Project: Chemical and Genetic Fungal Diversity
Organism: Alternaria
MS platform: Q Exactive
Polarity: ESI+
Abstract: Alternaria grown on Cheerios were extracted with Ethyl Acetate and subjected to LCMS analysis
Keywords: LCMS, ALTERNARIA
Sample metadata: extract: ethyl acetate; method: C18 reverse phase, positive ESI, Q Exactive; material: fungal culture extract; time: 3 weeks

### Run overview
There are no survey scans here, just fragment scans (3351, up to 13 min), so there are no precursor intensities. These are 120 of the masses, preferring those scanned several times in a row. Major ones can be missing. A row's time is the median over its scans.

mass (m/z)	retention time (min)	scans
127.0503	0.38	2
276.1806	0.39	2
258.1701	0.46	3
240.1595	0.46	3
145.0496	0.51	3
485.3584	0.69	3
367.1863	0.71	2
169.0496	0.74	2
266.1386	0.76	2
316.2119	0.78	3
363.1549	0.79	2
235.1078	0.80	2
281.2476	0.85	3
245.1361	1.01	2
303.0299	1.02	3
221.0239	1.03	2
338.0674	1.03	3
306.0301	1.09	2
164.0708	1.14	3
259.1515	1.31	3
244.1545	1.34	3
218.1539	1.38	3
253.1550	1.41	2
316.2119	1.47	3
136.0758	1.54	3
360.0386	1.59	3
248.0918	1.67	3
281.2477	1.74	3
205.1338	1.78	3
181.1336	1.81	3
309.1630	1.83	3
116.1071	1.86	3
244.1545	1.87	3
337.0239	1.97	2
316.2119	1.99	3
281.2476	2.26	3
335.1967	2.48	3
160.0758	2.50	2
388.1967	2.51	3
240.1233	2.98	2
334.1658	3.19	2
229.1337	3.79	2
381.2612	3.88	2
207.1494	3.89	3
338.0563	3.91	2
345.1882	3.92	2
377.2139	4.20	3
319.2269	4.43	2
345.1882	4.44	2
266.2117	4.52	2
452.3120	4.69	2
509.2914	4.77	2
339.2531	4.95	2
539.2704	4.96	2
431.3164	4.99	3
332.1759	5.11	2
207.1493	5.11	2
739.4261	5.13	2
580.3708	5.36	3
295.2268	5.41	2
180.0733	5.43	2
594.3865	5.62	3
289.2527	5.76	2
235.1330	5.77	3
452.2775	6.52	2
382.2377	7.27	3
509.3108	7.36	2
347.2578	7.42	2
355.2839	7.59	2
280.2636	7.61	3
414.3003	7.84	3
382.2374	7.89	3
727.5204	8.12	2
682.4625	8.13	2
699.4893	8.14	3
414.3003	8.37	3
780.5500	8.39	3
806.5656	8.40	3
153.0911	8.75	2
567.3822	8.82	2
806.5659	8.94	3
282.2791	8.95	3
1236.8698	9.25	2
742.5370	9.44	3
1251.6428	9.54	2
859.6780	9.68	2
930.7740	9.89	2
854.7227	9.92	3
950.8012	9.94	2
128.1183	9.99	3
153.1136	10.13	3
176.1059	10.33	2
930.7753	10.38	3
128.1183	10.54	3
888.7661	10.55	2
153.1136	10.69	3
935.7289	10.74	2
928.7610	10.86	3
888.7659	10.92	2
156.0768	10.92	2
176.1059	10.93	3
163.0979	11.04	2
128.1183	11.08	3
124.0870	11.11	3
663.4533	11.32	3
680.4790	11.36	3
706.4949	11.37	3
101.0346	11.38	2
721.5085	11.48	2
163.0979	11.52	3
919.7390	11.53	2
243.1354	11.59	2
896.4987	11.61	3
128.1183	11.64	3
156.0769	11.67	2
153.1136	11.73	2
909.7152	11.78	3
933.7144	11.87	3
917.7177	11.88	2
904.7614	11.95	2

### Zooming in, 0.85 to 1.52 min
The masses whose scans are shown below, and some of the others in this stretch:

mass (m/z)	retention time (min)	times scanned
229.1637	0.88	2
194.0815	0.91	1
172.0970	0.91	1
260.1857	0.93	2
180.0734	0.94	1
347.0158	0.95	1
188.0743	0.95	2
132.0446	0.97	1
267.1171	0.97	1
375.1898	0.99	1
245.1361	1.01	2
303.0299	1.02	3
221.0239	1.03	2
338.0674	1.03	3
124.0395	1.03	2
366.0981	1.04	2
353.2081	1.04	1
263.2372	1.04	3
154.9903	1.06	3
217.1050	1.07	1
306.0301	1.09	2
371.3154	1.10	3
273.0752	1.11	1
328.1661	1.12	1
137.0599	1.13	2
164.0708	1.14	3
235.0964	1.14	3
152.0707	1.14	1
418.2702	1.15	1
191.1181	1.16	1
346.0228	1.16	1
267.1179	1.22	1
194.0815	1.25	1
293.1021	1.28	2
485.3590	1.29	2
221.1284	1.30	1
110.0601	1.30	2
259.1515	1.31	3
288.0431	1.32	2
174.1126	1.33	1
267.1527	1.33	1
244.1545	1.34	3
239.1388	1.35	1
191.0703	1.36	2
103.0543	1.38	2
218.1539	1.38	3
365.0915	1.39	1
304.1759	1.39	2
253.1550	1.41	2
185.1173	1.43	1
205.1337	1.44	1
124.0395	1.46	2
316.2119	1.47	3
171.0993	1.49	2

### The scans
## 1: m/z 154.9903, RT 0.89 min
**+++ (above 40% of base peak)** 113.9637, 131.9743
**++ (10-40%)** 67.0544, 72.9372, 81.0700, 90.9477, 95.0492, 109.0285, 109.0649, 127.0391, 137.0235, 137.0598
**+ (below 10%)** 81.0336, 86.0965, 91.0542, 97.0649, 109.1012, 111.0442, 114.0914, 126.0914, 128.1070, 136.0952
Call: Probably not a sample metabolite as such: iron adduct ion, FeC4H7N2O+. Confidence 0.96.

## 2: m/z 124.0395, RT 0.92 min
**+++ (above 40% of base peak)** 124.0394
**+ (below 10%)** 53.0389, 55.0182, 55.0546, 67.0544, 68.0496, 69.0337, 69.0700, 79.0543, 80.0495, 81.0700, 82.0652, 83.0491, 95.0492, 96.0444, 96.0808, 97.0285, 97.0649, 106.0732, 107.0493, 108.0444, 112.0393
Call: [M+H]+ of C6H5NO2, probably nicotinic acid, O=C(O)c1cccnc1. Confidence 0.71.
Ranked candidates for C6H5NO2 [M+H]+:
nicotinic acid, O=C(O)c1cccnc1, p=0.71
Isonicotinic acid, O=C(O)c1ccncc1, p=0.07
none of these, p=0.22

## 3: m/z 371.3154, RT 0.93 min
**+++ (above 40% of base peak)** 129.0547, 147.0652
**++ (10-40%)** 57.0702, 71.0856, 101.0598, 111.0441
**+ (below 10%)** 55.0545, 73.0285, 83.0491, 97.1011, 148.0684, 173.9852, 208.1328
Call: [M+H]+ of Di(2-ethylhexyl) adipate (C22H42O4); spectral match. C(CCC)C(CC)COC(=O)CCCCC(=O)OCC(CC)CCCC. (Lipids and lipid-like molecules > Fatty Acyls)

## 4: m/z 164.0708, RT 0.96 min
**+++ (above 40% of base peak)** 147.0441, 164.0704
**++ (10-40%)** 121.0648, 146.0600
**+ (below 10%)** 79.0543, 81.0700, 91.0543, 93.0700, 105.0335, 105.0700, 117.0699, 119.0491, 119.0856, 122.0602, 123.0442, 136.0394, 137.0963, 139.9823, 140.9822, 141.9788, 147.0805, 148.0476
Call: Composition C9H10NO2+; not identified further. Confidence 0.99.

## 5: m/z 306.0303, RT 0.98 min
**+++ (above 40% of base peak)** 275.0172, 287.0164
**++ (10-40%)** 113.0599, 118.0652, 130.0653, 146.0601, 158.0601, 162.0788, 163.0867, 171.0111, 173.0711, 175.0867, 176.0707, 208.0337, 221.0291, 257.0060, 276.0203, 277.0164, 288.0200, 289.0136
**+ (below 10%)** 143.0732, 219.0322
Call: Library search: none. Formula: undetermined.

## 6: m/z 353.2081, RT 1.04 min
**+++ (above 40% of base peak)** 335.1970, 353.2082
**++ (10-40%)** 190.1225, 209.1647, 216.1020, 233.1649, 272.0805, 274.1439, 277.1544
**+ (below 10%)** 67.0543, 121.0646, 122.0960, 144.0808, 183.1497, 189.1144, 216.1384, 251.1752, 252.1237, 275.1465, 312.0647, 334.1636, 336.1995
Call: Ion C18H29N2O5+, likely [M+H]+ of C18H28N2O5; structure open. Confidence 0.83.

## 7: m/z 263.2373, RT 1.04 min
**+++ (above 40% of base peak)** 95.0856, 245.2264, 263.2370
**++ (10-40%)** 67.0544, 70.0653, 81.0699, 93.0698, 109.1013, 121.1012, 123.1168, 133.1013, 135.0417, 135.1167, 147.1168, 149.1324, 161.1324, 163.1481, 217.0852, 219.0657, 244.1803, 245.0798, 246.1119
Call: Formula only (level 4): ion C18H31O+; adduct uncertain.

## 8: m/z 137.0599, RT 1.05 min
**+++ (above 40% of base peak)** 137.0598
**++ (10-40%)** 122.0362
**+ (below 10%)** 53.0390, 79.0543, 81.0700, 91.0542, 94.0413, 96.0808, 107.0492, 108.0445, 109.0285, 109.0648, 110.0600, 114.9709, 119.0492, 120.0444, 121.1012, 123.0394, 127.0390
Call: Composition C8H9O2+; not identified further. Confidence 1.00.

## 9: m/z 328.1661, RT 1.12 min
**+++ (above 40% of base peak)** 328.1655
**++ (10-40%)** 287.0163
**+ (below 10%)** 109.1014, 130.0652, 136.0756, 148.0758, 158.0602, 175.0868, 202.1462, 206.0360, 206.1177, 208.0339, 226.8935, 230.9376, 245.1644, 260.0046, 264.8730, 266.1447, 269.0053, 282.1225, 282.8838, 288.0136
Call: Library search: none. Formula: undetermined. Small ions: 136.0756 C8H10NO+, 130.0652 C9H8N+, 109.1014 C8H13+.

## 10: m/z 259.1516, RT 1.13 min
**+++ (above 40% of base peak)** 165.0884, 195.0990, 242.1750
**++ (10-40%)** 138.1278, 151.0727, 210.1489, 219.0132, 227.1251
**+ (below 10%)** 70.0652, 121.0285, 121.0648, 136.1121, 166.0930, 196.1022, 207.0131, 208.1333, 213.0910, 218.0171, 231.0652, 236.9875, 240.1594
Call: Ion C9H19N6O3+, likely [M+H]+ of C9H18N6O3; structure open. Confidence 0.92.
Ranked candidates for C9H18N6O3 [M+H]+:
COCNc1nc(NCOC)nc(NCOC)n1, p=0.45
COCNc1nc(N)nc(N(COC)COC)n1, p=0.24
none of these, p=0.31

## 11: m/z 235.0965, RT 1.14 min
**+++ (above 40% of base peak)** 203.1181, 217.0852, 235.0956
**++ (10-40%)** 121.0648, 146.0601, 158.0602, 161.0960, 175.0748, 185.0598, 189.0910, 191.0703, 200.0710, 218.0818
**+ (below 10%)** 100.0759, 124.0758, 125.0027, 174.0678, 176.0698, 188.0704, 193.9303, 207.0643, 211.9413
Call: Ion C13H15O4+, likely [M+H]+ of C13H14O4; structure open. Confidence 0.91.

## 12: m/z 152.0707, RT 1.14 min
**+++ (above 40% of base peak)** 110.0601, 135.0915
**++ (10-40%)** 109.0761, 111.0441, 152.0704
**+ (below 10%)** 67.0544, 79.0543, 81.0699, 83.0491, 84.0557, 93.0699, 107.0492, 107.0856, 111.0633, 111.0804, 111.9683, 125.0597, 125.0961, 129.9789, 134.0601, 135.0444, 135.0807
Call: Ion C8H10NO2+, likely [M+H]+ of C8H9NO2; structure open. Confidence 0.90.
Ranked candidates for C8H9NO2 [M+H]+:
Acetaminophen, CC(=O)Nc1ccc(O)cc1, p=0.26
N-[(E)-2-(furan-3-yl)ethenyl]acetamide, CC(=O)NC=Cc1ccoc1, p=0.11
3-Acetamidophenol, CC(=O)Nc1cccc(O)c1, p=0.10
none of these, p=0.53

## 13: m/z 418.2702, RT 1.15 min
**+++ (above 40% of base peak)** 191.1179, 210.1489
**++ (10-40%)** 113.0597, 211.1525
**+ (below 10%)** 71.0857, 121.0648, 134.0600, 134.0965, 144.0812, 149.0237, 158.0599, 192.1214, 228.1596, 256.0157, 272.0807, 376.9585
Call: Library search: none. Formula candidates: C23H36N3O4+, score 0.56. Top candidate: [M+H]+ of C23H35N3O4. Small ions: 113.0597 C6H9O2+.

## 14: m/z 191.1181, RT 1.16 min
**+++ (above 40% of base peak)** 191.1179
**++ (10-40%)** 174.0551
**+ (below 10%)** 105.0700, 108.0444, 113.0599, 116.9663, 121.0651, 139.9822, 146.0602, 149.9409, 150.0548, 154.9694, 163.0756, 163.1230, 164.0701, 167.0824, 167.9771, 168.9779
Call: Tentative composition C11H15N2O+. This ion alone may not settle the call.

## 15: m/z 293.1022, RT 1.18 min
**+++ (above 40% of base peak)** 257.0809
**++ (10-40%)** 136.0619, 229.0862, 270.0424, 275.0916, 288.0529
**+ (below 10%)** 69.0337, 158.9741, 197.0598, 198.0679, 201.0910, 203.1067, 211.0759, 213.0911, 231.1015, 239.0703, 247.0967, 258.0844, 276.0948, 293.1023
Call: Level 3: C15H16O6 | [M+H]+ | Altenuene or isomer | COc1cc(O)c2c(c1)C1=CC(O)C(O)CC1(C)OC2=O. Belongs to Organoheterocyclic compounds / Benzopyrans.

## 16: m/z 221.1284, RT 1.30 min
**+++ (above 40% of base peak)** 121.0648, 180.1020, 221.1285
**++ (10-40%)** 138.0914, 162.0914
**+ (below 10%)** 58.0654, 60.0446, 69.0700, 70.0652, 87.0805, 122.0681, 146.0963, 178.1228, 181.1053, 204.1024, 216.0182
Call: Composition C12H17N2O2+; not identified further. Confidence 1.00.

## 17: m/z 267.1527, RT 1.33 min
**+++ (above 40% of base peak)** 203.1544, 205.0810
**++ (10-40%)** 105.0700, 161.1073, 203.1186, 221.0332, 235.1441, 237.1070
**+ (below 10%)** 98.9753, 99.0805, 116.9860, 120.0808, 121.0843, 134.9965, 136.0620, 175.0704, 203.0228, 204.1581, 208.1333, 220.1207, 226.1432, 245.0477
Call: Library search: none. Formula: undetermined. Small ions: 161.1073 C10H13N2+, 105.0700 C8H9+.

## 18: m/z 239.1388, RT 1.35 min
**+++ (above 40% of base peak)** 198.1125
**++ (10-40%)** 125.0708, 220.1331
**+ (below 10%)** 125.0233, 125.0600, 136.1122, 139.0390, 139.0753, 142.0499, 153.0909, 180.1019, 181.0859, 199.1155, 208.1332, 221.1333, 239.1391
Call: Tentative composition C12H19N2O3+. Confidence 0.87.

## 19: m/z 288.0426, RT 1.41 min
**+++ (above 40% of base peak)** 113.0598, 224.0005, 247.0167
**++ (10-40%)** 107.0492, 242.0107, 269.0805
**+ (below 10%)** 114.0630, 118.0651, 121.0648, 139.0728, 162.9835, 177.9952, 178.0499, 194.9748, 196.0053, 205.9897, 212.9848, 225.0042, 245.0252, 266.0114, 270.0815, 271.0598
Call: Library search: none. Formula: undetermined. Small ions: 118.0651 C8H8N+, 107.0492 C7H7O+.

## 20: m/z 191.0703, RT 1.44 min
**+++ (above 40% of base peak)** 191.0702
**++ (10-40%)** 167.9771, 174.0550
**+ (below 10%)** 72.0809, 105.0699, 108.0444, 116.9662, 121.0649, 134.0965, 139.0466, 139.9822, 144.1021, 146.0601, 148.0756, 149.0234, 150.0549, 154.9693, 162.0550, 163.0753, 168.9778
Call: Tentative composition C11H11O3+. This scan alone may not settle the call.

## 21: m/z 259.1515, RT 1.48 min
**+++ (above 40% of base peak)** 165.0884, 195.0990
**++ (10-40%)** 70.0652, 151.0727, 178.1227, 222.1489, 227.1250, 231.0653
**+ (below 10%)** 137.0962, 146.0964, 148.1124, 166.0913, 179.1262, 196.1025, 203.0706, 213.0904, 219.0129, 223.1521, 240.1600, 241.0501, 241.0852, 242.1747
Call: Ion C9H19N6O3+, likely [M+H]+ of C9H18N6O3; structure open. This scan alone may not settle the call. Confidence 0.76.
Ranked candidates for C9H18N6O3 [M+H]+:
COCNc1nc(NCOC)nc(NCOC)n1, p=0.27
COCNc1nc(N)nc(N(COC)COC)n1, p=0.07
4-N,5-N,6-N-tris(methoxymethyl)triazine-4,5,6-triamine, COCNc1nnnc(NCOC)c1NCOC, p=0.05
none of these, p=0.61

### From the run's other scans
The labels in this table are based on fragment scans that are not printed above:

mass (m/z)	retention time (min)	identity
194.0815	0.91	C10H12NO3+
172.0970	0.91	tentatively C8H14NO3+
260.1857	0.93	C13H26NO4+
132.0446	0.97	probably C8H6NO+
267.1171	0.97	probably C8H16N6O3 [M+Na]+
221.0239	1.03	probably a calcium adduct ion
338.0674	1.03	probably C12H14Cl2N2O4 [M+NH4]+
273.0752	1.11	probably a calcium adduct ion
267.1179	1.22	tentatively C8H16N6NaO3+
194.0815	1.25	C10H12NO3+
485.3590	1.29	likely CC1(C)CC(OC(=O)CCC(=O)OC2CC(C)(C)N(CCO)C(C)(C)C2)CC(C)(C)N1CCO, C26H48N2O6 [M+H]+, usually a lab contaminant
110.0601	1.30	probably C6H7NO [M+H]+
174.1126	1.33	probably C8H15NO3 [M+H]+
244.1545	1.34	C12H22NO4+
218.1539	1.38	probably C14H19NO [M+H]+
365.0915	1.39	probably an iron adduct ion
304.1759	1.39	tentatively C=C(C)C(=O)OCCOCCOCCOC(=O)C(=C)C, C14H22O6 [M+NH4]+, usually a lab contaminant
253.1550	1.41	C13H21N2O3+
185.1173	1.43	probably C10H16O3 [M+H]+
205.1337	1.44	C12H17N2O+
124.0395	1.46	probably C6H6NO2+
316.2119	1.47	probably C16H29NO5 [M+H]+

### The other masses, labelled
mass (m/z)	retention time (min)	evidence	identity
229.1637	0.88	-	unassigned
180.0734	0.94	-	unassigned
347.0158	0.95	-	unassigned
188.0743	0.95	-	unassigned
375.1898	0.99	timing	probably [M+Na]+ of the molecule that gives 353.2081 (C18H28N2O5)
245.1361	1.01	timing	probably [M+H]+ of the molecule that gives 267.1171 (C8H16N6O3)
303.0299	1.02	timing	probably [M+H-H2O]+ of the molecule that gives 338.0674 (C12H14Cl2N2O4)
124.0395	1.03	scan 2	likely nicotinic acid, C6H5NO2 [M+H]+
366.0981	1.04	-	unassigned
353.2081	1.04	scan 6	probably C18H28N2O5 [M+H]+
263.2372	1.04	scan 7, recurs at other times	C18H31O+ (perhaps background, or a peak's tail)
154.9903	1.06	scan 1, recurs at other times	probably an iron adduct ion (perhaps background, or a peak's tail)
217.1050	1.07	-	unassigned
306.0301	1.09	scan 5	unassigned
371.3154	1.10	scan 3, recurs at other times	putatively Di(2-ethylhexyl) adipate, C22H42O4 [M+H]+, usually a lab contaminant (perhaps background, or a peak's tail)
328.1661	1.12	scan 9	unassigned
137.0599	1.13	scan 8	C8H9O2+
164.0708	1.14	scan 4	C9H10NO2+
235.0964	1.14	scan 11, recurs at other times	probably C13H14O4 [M+H]+ (perhaps background, or a peak's tail)
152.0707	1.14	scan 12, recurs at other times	probably C8H9NO2 [M+H]+ (perhaps background, or a peak's tail)
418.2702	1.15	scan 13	unassigned
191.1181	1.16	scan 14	tentatively C11H15N2O+
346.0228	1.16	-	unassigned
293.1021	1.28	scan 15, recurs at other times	tentatively Altenuene or an isomer, C15H16O6 [M+H]+ (perhaps background, or a peak's tail)
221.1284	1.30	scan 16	C12H17N2O2+
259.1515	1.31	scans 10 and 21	probably C9H18N6O3 [M+H]+
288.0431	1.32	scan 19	unassigned
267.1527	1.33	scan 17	unassigned
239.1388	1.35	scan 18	tentatively C12H19N2O3+
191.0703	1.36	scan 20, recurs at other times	tentatively C11H11O3+ (perhaps background, or a peak's tail)
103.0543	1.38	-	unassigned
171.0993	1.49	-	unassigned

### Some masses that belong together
- At 0.97 min, 2 masses probably come from one molecule, C8H16N6O3: 267.1171 [M+Na]+ and 245.1361 [M+H]+.
- At 1.03 min, 2 masses probably come from one molecule, C12H14Cl2N2O4: 338.0674 [M+NH4]+ and 303.0299 [M+H-H2O]+.
- At 1.04 min, 2 masses probably come from one molecule, C18H28N2O5: 353.2081 [M+H]+ and 375.1898 [M+Na]+.